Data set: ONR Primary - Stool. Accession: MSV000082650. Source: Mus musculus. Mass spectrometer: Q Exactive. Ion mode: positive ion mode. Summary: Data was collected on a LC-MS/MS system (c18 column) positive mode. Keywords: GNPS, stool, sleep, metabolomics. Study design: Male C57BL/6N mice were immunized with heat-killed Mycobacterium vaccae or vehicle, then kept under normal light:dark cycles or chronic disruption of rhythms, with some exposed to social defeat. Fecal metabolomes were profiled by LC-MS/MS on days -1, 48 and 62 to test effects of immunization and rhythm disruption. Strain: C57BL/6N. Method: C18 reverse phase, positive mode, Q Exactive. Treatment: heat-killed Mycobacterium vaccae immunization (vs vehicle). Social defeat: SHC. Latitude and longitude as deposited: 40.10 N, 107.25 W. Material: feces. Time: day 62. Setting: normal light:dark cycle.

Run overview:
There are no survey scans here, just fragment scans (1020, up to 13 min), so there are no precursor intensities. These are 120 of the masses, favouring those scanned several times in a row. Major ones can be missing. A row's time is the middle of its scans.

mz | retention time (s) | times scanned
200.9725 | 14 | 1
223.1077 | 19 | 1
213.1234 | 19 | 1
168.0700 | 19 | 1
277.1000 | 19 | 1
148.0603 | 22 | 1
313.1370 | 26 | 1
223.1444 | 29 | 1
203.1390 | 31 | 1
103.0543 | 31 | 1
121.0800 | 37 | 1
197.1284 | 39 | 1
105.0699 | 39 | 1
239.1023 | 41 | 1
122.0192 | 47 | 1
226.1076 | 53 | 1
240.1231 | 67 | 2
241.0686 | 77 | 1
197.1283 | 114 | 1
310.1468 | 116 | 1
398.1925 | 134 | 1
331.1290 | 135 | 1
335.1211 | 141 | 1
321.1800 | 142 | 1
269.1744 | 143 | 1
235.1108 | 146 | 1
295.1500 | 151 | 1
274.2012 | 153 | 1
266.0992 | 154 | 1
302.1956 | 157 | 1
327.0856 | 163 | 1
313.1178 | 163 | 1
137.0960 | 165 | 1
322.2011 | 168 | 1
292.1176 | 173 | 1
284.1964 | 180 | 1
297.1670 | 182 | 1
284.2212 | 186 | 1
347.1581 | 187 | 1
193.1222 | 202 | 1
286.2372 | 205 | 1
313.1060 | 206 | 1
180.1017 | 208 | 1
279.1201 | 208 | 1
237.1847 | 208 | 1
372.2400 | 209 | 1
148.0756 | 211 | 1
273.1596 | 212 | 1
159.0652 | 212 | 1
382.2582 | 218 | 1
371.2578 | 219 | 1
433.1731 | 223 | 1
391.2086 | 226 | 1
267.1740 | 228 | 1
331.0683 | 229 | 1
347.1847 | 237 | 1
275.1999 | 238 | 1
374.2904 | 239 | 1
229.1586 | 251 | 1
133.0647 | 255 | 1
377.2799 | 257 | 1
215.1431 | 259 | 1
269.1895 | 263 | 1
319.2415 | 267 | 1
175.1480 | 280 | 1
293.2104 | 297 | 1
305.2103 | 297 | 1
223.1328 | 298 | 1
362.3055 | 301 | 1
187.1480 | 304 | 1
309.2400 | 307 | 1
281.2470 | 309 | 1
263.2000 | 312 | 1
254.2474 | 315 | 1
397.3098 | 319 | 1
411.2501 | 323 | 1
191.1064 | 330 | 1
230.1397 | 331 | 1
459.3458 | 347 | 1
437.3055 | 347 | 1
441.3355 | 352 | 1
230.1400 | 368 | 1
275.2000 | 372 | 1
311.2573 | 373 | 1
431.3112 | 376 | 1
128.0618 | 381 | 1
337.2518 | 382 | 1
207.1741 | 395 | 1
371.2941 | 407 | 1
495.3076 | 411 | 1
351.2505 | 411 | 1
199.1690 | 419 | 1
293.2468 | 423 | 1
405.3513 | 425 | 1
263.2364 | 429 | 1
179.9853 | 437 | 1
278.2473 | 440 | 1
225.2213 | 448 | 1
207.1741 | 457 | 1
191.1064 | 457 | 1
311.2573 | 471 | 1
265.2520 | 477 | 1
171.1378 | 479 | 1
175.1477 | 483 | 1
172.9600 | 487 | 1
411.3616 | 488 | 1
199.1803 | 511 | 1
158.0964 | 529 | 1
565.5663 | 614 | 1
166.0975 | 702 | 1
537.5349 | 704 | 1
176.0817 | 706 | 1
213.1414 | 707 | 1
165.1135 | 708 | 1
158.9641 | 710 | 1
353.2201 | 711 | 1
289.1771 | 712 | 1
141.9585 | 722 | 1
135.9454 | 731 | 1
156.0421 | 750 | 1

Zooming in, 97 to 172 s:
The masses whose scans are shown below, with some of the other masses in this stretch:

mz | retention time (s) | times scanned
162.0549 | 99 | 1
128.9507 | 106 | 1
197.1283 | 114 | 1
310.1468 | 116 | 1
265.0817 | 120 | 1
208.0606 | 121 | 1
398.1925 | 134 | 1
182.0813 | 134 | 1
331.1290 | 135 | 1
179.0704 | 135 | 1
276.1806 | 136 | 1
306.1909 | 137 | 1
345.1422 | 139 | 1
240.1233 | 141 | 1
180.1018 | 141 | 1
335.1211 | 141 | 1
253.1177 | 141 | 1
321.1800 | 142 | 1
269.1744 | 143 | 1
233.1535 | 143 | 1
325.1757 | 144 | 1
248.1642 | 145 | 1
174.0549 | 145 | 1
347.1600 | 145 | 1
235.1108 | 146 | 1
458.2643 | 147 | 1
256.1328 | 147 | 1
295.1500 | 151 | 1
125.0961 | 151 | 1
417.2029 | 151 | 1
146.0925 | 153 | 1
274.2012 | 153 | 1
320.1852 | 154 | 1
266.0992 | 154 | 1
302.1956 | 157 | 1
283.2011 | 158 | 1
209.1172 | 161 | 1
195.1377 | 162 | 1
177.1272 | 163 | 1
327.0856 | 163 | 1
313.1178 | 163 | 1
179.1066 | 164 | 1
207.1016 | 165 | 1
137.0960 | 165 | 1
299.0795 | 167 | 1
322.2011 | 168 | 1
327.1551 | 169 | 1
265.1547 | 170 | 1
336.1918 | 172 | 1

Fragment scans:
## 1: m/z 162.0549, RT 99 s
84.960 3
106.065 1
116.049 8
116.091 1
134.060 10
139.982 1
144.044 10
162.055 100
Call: Likely formula C9H7NO2 ([M+H]+, ion C9H8NO2+).
Peak formulas, by exact mass:
106.065 C7H8N+ (C2O2 lost)
116.049 C8H6N+ (CH2O2 lost)
134.060 C8H8NO+ (CO lost)
144.044 C9H6NO+ (H2O lost)
162.055 precursor

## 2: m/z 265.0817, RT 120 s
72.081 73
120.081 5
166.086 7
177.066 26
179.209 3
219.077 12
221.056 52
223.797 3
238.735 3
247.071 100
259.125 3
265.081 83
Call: Tentative composition C12H13N2O5+.
Peak formulas, by exact mass:
120.081 C8H10N+
166.086 C9H12NO2+ (C3HNO3 lost)
177.066 C9H9N2O2+ (C3H4O3 lost)
219.077 C11H11N2O3+ (CH2O2 lost)
221.056 C10H9N2O4+ (C2H4O lost)
247.071 C12H11N2O4+ (H2O lost)
265.081 precursor

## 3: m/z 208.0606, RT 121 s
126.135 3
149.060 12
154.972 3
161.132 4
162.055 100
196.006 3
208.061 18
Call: Tentative composition C10H10NO4+.
Peak formulas, by exact mass:
149.060 C9H9O2+ (CHNO2 lost)
162.055 C9H8NO2+ (CH2O2 lost)
208.061 precursor

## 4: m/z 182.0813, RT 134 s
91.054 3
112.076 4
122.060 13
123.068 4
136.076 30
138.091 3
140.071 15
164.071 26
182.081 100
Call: Likely formula C9H11NO3 ([M+H]+, ion C9H12NO3+).
Peak formulas, by exact mass:
91.054 C7H7+ (C2H5NO3 lost)
112.076 C6H10NO+ (C3H2O2 lost)
122.060 C7H8NO+ (C2H4O2 lost)
123.068 C7H9NO+•
136.076 C8H10NO+ (CH2O2 lost)
138.091 C8H12NO+ (CO2 lost)
140.071 C7H10NO2+ (C2H2O lost)
164.071 C9H10NO2+ (H2O lost)
182.081 precursor

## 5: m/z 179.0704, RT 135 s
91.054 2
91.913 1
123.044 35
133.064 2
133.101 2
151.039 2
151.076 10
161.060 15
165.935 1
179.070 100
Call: Likely formula C10H10O3 ([M+H]+, ion C10H11O3+).
Peak formulas, by exact mass:
91.054 C7H7+ (C3H4O3 lost)
123.044 C7H7O2+ (C3H4O lost)
133.064 C9H9O+ (CH2O2 lost)
151.039 C8H7O3+ (C2H4 lost)
151.076 C9H11O2+ (CO lost)
161.060 C10H9O2+ (H2O lost)
179.070 precursor
Possible structures for C10H10O3 [M+H]+ (probability):
5,6-dihydroxy-2-methyl-2,3-dihydroinden-1-one, CC1Cc2cc(O)c(O)cc2C1=O (0.17)
3-(3,4-dihydroxyphenyl)-2-methylprop-2-enal, CC(C=O)=Cc1ccc(O)c(O)c1 (0.04)
6,7-dihydroxy-3,4-dihydro-2H-naphthalen-1-one, O=C1CCCc2cc(O)c(O)cc21 (0.03)
other (0.76)

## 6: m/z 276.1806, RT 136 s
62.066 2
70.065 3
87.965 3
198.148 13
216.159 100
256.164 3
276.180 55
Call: Likely formula C13H25NO5 ([M+H]+, ion C13H26NO5+).
Peak formulas, by exact mass:
198.148 C11H20NO2+ (C2H6O3 lost)
216.159 C11H22NO3+ (C2H4O2 lost)
276.180 precursor

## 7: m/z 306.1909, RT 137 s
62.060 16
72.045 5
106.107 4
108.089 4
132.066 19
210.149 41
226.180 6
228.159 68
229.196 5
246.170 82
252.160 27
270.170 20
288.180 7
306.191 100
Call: Likely formula C14H27NO6 ([M+H]+, ion C14H28NO6+).
Peak formulas, by exact mass:
62.060 C2H8NO+
72.045 C3H6NO+
132.066 C5H10NO3+
210.149 C12H20NO2+
226.180 C13H24NO2+ (CH4O4 lost)
228.159 C12H22NO3+ (C2H6O3 lost)
246.170 C12H24NO4+ (C2H4O2 lost)
252.160 C14H22NO3+ (3 H2O lost)
270.170 C14H24NO4+ (2 H2O lost)
288.180 C14H26NO5+ (H2O lost)
306.191 precursor

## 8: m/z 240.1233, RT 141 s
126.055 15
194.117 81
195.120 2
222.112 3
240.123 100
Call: Likely formula C12H17NO4 ([M+H]+, ion C12H18NO4+). Likely class: Carboxylic acids and derivatives.
Peak formulas, by exact mass:
126.055 C6H8NO2+
194.117 C11H16NO2+ (CH2O2 lost)
240.123 precursor

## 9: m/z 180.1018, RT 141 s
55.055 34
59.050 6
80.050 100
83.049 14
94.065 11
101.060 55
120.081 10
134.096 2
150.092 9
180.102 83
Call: Ion formula C10H14NO2+; adduct and structure open.
Peak formulas, by exact mass:
55.055 C4H7+
59.050 C3H7O+
80.050 C5H6N+
83.049 C5H7O+ (C5H7NO lost)
94.065 C6H8N+ (C4H6O2 lost)
101.060 C5H9O2+ (C5H5N lost)
120.081 C8H10N+ (C2H4O2 lost)
150.092 C9H12NO+ (CH2O lost)
180.102 precursor
Possible structures for C10H14NO2 [M]+ (probability):
carboxybutylpyridinium, O=C(O)CCCC[n+]1ccccc1 (0.29)
other (0.71)

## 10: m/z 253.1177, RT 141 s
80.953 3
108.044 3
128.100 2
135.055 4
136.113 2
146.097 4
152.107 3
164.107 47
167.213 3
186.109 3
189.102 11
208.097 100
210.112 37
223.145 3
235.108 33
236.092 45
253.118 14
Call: Ion formula C12H17N2O4+; adduct and structure open.
Peak formulas, by exact mass:
164.107 C10H14NO+ (C2H3NO3 lost)
189.102 C11H13N2O+ (CH2O2 + H2O lost)
208.097 C11H14NO3+ (CH3NO lost)
210.112 C11H16NO3+ (HNCO lost)
235.108 C12H15N2O3+ (H2O lost)
236.092 C12H14NO4+ (NH3 lost)
253.118 precursor

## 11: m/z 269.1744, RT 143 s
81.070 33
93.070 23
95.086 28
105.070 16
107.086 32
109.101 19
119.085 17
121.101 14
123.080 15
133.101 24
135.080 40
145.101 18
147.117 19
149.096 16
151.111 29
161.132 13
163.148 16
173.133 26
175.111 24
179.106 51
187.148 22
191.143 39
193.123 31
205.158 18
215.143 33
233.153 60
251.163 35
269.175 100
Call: Likely formula C15H24O4 ([M+H]+, ion C15H25O4+).
Peak formulas, by exact mass:
81.070 C6H9+
93.070 C7H9+
95.086 C7H11+
105.070 C8H9+
107.086 C8H11+
109.101 C8H13+
119.085 C9H11+
121.101 C9H13+
123.080 C8H11O+
133.101 C10H13+
135.080 C9H11O+
145.101 C11H13+
147.117 C11H15+
149.096 C10H13O+
151.111 C10H15O+
161.132 C12H17+
163.148 C12H19+
173.133 C13H17+
175.111 C12H15O+
179.106 C11H15O2+ (C4H10O2 lost)
187.148 C14H19+
191.143 C13H19O+ (C2H6O3 lost)
193.123 C12H17O2+ (C3H8O2 lost)
205.158 C14H21O+ (CH2O2 + H2O lost)
215.143 C15H19O+ (3 H2O lost)
233.153 C15H21O2+ (2 H2O lost)
251.163 C15H23O3+ (H2O lost)
269.175 precursor
Possible structures for C15H24O4 [M+H]+ (probability):
Deoxydihydro-artemisinin, CC1CCC2C(C)C(O)OC3OC4(C)CCC1C32O4 (0.10)
CC1CCC2C(C)COC3OC4(C)CCC1C32OO4 (0.03)
other (0.87)

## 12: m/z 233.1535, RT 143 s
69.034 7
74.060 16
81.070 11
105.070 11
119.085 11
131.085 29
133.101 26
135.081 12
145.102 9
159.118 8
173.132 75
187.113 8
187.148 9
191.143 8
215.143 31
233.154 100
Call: Elutes with scan 11, and the two masses fit one molecule, C15H24O4, as [M+H]+ there and [M+H-2H2O]+ here. The ion is then C15H21O2+.
Peak formulas, by exact mass:
69.034 C4H5O+
81.070 C6H9+
105.070 C8H9+
119.085 C9H11+
131.085 C10H11+
133.101 C10H13+
135.081 C9H11O+ (C6H10O lost)
145.102 C11H13+ (C4H8O2 lost)
159.118 C12H15+ (C3H6O2 lost)
173.132 C13H17+ (C2H4O2 lost)
187.113 C13H15O+ (C2H6O lost)
187.148 C14H19+ (CH2O2 lost)
191.143 C13H19O+ (C2H2O lost)
215.143 C15H19O+ (H2O lost)
233.154 precursor

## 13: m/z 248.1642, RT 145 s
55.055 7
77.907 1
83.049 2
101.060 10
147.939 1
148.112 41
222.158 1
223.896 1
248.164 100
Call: Ion formula C15H22NO2+; adduct and structure open.
Peak formulas, by exact mass:
55.055 C4H7+
83.049 C5H7O+
101.060 C5H9O2+
148.112 C10H14N+
248.164 precursor

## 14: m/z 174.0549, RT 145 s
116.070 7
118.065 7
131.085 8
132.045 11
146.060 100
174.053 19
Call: Ion formula C10H8NO2+; adduct and structure open.
Peak formulas, by exact mass:
118.065 C8H8N+ (C2O2 lost)
132.045 C8H6NO+ (C2H2O lost)
146.060 C9H8NO+ (CO lost)
174.053 precursor

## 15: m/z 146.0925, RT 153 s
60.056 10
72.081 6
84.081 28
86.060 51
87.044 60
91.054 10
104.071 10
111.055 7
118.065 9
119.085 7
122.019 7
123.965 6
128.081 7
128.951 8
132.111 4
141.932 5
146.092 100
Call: Likely formula C5H11N3O2 ([M+H]+, ion C5H12N3O2+). Likely class: Carboxylic acids and derivatives.
Peak formulas, by exact mass:
72.081 C4H10N+ (CH2N2O2 lost)
86.060 C4H8NO+ (CH4N2O lost)
87.044 C4H7O2+ (CH5N3 lost)
104.071 C4H10NO2+ (CH2N2 lost)
111.055 C5H7N2O+ (H2O + NH3 lost)
128.081 C5H10N3O+ (H2O lost)
146.092 precursor
Possible structures for C5H11N3O2 [M+H]+ (probability):
4-guanidinobutanoic acid, NC(N)=NCCCC(=O)O (0.45)
4-(hydrazinylmethylideneamino)butanoic acid, NN=CNCCCC(=O)O (0.17)
other (0.38)

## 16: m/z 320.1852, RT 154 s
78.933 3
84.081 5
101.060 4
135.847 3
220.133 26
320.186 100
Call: Ion formula C18H26NO4+; adduct and structure open.
Peak formulas, by exact mass:
84.081 C5H10N+
101.060 C5H9O2+
220.133 C13H18NO2+
320.186 precursor

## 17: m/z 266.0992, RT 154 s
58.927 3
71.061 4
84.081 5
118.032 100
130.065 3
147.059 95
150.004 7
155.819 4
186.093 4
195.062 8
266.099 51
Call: Likely formula C9H19N3O2S2 ([M+H]+, ion C9H20N3O2S2+). Likely class: Carboxylic acids and derivatives.
Peak formulas, by exact mass:
71.061 C3H7N2+
84.081 C5H10N+
118.032 C4H8NOS+
147.059 C5H11N2OS+
150.004 C4H8NOS2+
195.062 C6H15N2OS2+ (C3H5NO lost)
266.099 precursor
Possible structures for C9H19N3O2S2 [M+H]+ (probability):
CC(=O)NCCSSCCNC(=O)CCN (in silico) (0.21)
other (0.79)

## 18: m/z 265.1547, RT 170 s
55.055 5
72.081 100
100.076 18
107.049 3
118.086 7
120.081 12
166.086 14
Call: Likely formula C14H20N2O3 ([M+H]+, ion C14H21N2O3+). Likely class: Carboxylic acids and derivatives.
Peak formulas, by exact mass:
55.055 C4H7+
72.081 C4H10N+
100.076 C5H10NO+
118.086 C5H12NO2+
120.081 C8H10N+
166.086 C9H12NO2+ (C5H9NO lost)
Possible structures for C14H20N2O3 [M+H]+ (probability):
Valylphenylalanine, CC(C)C(N)C(=O)NC(Cc1ccccc1)C(=O)O (0.39)
other (0.61)

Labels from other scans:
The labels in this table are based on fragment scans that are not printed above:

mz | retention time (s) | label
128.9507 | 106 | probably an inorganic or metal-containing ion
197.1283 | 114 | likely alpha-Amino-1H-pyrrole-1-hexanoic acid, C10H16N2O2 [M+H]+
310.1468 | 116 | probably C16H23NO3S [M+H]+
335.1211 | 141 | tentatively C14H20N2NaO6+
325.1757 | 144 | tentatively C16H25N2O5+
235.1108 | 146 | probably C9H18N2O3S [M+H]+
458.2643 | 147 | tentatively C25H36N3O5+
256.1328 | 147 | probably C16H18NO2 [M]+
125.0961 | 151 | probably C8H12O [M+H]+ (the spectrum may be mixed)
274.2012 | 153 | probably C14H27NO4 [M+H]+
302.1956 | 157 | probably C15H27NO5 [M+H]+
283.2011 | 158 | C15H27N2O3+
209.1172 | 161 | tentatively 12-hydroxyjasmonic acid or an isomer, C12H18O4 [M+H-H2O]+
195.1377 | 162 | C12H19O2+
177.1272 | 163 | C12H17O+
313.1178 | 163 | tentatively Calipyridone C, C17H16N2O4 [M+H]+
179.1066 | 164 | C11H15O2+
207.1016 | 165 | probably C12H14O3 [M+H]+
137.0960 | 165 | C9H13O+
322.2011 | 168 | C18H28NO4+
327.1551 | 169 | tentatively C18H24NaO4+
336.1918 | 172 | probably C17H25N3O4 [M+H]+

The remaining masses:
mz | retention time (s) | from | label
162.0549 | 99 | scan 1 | probably C9H7NO2 [M+H]+
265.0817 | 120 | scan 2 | tentatively C12H13N2O5+
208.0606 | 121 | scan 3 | tentatively C10H10NO4+
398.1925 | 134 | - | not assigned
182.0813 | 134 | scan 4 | probably C9H11NO3 [M+H]+
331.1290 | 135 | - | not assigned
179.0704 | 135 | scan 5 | probably C10H10O3 [M+H]+
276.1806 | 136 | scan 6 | probably C13H25NO5 [M+H]+
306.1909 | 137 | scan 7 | probably C14H27NO6 [M+H]+
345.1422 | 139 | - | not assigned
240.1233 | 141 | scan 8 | probably C12H17NO4 [M+H]+
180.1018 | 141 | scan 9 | C10H14NO2+
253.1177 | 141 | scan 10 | C12H17N2O4+
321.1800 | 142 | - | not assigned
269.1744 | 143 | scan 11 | probably C15H24O4 [M+H]+
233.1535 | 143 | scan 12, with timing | probably [M+H-2H2O]+ of the molecule that gives 269.1744 (C15H24O4)
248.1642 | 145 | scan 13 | C15H22NO2+
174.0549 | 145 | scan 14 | C10H8NO2+
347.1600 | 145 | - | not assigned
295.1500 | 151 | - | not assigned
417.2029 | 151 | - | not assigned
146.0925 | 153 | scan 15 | probably C5H11N3O2 [M+H]+
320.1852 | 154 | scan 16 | C18H26NO4+
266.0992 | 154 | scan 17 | probably C9H19N3O2S2 [M+H]+
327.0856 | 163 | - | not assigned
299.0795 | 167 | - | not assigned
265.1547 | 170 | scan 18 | probably C14H20N2O3 [M+H]+

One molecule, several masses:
- At 143 s, 2 masses probably come from one molecule, C15H24O4: 269.1744 [M+H]+ and 233.1535 [M+H-2H2O]+.